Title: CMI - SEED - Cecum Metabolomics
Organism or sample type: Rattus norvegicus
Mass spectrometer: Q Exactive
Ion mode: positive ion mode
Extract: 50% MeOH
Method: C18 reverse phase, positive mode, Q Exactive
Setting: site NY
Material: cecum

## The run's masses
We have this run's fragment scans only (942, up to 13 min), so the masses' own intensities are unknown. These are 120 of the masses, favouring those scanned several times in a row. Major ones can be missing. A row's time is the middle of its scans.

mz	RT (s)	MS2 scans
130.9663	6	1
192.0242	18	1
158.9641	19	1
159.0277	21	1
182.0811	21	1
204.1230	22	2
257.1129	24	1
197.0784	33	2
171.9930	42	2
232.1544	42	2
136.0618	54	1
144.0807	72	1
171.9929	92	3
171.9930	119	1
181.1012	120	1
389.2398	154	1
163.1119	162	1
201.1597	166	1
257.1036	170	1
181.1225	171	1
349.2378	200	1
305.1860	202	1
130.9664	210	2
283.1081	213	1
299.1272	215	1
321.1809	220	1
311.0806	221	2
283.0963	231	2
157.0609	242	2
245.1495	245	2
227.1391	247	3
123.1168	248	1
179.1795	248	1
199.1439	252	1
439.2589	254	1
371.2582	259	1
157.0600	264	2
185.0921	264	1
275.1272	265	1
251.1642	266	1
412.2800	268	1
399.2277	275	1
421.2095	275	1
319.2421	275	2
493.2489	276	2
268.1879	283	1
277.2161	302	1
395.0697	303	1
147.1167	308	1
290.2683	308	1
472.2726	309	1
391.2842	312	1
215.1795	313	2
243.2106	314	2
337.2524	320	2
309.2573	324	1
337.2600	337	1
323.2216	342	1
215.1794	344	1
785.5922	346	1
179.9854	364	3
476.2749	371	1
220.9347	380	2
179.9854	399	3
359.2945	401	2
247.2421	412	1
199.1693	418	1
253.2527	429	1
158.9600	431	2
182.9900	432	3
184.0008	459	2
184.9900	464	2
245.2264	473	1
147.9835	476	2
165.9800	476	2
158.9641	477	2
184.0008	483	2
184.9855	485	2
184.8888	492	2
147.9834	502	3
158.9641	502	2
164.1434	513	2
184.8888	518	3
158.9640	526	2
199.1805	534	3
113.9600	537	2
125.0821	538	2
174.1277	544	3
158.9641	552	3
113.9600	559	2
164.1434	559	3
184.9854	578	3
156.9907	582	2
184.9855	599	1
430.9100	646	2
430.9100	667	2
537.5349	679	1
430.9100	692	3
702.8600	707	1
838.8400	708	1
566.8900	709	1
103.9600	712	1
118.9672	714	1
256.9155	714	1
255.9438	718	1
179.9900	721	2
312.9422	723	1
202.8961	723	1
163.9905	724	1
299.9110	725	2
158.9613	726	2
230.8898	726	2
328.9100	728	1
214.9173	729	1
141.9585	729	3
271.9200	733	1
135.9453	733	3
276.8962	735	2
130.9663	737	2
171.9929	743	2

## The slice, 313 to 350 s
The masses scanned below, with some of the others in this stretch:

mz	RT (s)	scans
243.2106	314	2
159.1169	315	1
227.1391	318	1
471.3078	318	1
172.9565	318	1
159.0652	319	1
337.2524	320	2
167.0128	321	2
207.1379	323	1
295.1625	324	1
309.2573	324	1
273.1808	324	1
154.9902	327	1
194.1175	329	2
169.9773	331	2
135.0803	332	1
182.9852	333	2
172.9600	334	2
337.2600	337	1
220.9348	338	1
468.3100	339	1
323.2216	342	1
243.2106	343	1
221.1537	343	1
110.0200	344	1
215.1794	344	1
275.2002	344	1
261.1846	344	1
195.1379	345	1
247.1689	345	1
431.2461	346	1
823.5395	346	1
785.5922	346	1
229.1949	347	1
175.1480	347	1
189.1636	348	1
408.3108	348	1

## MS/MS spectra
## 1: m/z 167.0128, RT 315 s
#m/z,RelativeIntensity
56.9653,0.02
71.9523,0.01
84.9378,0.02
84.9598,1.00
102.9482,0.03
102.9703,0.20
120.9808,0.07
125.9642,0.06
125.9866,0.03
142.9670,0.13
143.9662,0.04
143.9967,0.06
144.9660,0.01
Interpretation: Likely inorganic or metal-containing ion. Confidence 0.80.

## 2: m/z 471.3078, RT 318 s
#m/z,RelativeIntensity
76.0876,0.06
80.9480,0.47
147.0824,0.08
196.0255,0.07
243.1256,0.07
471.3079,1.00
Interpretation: Best ion formula, uncertain: C27H44NaO5+. This scan alone may not settle the call.

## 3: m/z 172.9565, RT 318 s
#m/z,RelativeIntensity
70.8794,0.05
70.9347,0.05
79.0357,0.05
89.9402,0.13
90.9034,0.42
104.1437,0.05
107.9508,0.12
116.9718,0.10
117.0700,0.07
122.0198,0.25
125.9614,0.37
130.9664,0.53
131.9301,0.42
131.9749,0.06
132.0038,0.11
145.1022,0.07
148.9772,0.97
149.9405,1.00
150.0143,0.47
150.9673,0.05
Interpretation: Likely inorganic or metal-containing ion. Confidence 0.80.

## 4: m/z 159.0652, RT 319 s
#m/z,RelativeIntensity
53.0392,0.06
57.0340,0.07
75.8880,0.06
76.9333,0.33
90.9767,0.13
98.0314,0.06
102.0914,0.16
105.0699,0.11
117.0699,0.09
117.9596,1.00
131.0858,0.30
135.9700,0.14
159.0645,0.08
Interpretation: Likely inorganic or metal-containing ion. This scan alone may not settle the call. Confidence 0.78.

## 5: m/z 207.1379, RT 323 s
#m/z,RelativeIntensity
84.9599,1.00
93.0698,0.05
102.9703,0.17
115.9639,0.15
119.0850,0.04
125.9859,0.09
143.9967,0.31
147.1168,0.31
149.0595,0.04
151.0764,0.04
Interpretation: Ion formula C13H19O2+; adduct and structure open. This scan alone may not settle the call. Much of the strong signal is not assigned to this ion.

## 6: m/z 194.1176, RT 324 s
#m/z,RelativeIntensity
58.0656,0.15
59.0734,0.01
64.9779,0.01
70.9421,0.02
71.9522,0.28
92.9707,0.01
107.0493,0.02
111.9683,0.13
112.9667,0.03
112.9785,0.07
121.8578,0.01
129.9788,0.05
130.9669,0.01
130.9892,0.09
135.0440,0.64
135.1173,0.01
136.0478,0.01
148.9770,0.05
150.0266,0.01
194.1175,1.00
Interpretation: Likely formula C11H16NO2 ([M]+, ion C11H16NO2+). Confidence 0.81.
Peak formulas, by exact mass:
- m/z 194.1175 C11H16NO2+ precursor
- m/z 135.0440 C8H7O2+ loss of C3H9N
- m/z 58.0656 C3H8N+
Possible structures for C11H16NO2 [M]+ (probability):
- (4-carboxyphenyl)methyl-trimethylazanium, C[N+](C)(C)Cc1ccc(C(=O)O)cc1 (0.48)
- (3-carboxyphenyl)methyl-trimethylazanium, C[N+](C)(C)Cc1cccc(C(=O)O)c1 (0.03)
- none of these (0.49)

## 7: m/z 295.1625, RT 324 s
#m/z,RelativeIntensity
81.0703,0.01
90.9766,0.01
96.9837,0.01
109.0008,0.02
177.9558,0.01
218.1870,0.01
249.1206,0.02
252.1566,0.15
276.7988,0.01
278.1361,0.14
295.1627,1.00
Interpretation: Best ion formula, uncertain: C13H24N2NaO4+. This scan alone may not settle the call. Confidence 0.70.
Peak formulas, by exact mass:
- m/z 295.1627 C13H24N2NaO4+ precursor
- m/z 278.1361 C13H21NNaO4+ loss of NH3
- m/z 252.1566 C12H23NNaO3+ loss of HNCO
- m/z 249.1206 C11H18N2NaO3+ loss of C2H6O
- m/z 109.0008 C2H2N2NaO2+
- m/z 81.0703 C6H9+

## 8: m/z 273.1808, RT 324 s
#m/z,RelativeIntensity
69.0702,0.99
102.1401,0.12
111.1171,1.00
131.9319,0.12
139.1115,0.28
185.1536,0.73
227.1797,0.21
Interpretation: Best ion formula, uncertain: C13H25N2O4+. Confidence 0.58.
Peak formulas, by exact mass:
- m/z 185.1536 C11H21O2+ loss of C2H4N2O2
- m/z 139.1115 C9H15O+
- m/z 111.1171 C8H15+
- m/z 69.0702 C5H9+

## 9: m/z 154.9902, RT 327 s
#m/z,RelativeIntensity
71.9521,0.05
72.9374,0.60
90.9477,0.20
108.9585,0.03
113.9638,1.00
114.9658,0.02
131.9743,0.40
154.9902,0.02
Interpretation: Likely inorganic or metal-containing ion. Confidence 0.80.

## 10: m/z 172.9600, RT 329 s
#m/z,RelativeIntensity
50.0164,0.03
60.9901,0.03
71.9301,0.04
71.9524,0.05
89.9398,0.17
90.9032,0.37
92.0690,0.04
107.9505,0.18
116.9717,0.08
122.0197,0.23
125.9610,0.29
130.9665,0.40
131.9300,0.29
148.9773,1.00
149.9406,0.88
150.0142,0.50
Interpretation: Likely inorganic or metal-containing ion. Confidence 0.80.

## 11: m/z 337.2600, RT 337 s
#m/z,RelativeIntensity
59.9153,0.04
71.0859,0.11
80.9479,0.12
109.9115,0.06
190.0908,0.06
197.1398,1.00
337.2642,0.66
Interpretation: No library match. Candidate ion formulas, none certain: C18H33N4O2+ 0.22. Small ions: 71.0859 C5H11+.

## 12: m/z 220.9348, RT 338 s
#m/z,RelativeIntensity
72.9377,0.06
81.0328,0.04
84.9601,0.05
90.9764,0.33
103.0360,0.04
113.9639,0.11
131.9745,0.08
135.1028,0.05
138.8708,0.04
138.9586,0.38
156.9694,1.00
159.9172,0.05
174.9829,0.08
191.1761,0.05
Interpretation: Likely inorganic or metal-containing ion. Confidence 0.80.

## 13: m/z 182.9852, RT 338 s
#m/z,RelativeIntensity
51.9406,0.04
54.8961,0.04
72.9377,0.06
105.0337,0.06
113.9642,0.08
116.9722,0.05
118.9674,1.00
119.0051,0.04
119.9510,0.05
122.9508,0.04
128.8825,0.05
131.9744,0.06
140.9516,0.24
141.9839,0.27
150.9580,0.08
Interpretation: Likely inorganic or metal-containing ion. Confidence 0.80.

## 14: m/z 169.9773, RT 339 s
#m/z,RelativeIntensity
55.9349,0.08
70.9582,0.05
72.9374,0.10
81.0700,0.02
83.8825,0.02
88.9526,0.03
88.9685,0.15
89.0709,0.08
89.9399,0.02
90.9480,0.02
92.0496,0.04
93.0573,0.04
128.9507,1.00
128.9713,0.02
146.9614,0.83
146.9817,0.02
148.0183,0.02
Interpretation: Likely inorganic or metal-containing ion. Confidence 0.80.

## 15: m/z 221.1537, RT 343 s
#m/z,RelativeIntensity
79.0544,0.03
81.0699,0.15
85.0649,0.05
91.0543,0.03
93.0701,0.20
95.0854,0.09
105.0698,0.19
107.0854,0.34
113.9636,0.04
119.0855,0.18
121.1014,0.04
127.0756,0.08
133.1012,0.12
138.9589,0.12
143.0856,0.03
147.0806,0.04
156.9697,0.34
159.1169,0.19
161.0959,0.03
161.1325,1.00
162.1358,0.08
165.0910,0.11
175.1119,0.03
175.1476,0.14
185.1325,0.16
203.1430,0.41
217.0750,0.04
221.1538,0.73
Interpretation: Likely formula C14H20O2 ([M+H]+, ion C14H21O2+). Confidence 0.89.
Peak formulas, by exact mass:
- m/z 221.1538 C14H21O2+ precursor
- m/z 203.1430 C14H19O+ loss of H2O
- m/z 185.1325 C14H17+ loss of 2 H2O
- m/z 175.1476 C13H19+ loss of CH2O2
- m/z 165.0910 C10H13O2+ loss of C4H8
- m/z 161.1325 C12H17+ loss of C2H4O2
- m/z 159.1169 C12H15+ loss of C2H6O2
- m/z 147.0806 C10H11O+ loss of C4H10O
- m/z 133.1012 C10H13+ loss of C4H8O2
- m/z 127.0756 C7H11O2+ loss of C7H10
- m/z 121.1014 C9H13+
- m/z 119.0855 C9H11+
- m/z 107.0854 C8H11+
- m/z 105.0698 C8H9+
- m/z 95.0854 C7H11+
- m/z 93.0701 C7H9+
- m/z 85.0649 C5H9O+
- m/z 81.0699 C6H9+
Possible structures for C14H20O2 [M+H]+ (probability):
- C=C1CCCC2(C)CC3OC(=O)CC3CC12 (0.10)
- none of these (0.90)

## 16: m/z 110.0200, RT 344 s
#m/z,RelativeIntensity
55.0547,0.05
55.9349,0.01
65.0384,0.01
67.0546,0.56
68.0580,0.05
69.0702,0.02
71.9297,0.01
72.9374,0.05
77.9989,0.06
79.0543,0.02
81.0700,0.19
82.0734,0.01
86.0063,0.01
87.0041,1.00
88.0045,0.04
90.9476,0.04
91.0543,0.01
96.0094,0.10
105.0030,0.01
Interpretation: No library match. No confident formula.

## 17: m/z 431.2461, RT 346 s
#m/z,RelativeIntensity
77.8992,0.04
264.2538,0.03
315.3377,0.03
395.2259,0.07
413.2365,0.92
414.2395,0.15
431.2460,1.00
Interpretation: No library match. Candidate ion formulas, none certain: C25H36ClN2O2+ 0.60; C22H39O6S+ 0.25. The first would be C25H35ClN2O2 as [M+H]+. Under C25H36ClN2O2+: assigned product ions: 413.2365 C25H34ClN2O+, 395.2259 C25H32ClN2+. Precursor loses H2O to 413.2365.

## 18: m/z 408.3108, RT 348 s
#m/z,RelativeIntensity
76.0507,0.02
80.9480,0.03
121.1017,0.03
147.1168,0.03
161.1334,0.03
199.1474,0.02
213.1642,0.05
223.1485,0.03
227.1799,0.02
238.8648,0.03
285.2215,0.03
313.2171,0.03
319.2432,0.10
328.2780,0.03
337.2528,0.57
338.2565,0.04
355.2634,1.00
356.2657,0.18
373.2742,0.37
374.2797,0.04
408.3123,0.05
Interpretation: Likely formula C24H38O4 ([M+NH4]+, ion C24H42NO4+). Confidence 0.95. Class: Steroids and steroid derivatives.
Peak formulas, by exact mass:
- m/z 408.3123 C24H42NO4+ precursor
- m/z 373.2742 C24H37O3+ loss of H2O + NH3
- m/z 355.2634 C24H35O2+ loss of 2 H2O + NH3
- m/z 337.2528 C24H33O+
- m/z 213.1642 C16H21+
Possible structures for C24H38O4 [M+NH4]+ (probability):
- 12alpha-hydroxy-3-oxo-5beta-cholan-24-oate, CC(CCC(=O)O)C1CCC2C3CCC4CC(=O)CCC4(C)C3CC(O)C12C (0.28)
- 7alpha-hydroxy-3-oxo-5beta-cholan-24-oate, CC(CCC(=O)O)C1CCC2C3C(O)CC4CC(=O)CCC4(C)C3CCC12C (0.21)
- CC(CCC(=O)O)C1CCC2C3CC(=O)C4CC(O)CCC4(C)C3CCC12C (0.03)
- none of these (0.48)

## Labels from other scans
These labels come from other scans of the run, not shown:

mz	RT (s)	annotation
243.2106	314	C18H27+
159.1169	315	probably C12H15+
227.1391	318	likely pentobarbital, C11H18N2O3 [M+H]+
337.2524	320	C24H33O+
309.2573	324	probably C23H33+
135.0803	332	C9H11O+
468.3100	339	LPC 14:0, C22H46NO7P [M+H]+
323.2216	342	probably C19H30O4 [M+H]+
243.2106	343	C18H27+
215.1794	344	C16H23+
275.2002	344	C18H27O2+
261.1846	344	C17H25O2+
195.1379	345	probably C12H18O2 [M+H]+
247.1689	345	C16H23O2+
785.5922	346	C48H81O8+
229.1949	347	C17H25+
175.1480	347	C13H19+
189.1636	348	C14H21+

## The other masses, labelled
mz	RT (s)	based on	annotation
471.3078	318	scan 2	tentatively C27H44NaO5+
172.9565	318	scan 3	probably an inorganic or metal-containing ion
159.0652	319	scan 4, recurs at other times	probably an inorganic or metal-containing ion (perhaps background, or a peak's tail)
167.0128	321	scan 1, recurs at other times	probably an inorganic or metal-containing ion (perhaps background, or a peak's tail)
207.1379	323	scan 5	probably C13H19O2+ (the spectrum may be mixed)
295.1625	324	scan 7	tentatively C13H24N2NaO4+
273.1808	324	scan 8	tentatively C13H25N2O4+
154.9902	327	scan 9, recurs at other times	probably an inorganic or metal-containing ion (perhaps background, or a peak's tail)
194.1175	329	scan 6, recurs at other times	probably C11H16NO2 [M]+ (perhaps background, or a peak's tail)
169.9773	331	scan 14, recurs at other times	probably an inorganic or metal-containing ion (perhaps background, or a peak's tail)
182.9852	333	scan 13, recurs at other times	probably an inorganic or metal-containing ion (perhaps background, or a peak's tail)
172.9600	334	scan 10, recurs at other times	probably an inorganic or metal-containing ion (perhaps background, or a peak's tail)
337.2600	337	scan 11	unlabelled
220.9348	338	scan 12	probably an inorganic or metal-containing ion
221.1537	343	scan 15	probably C14H20O2 [M+H]+
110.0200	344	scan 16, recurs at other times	unlabelled (perhaps background, or a peak's tail)
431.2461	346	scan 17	unlabelled
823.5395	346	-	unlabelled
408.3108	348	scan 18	probably C24H38O4 [M+NH4]+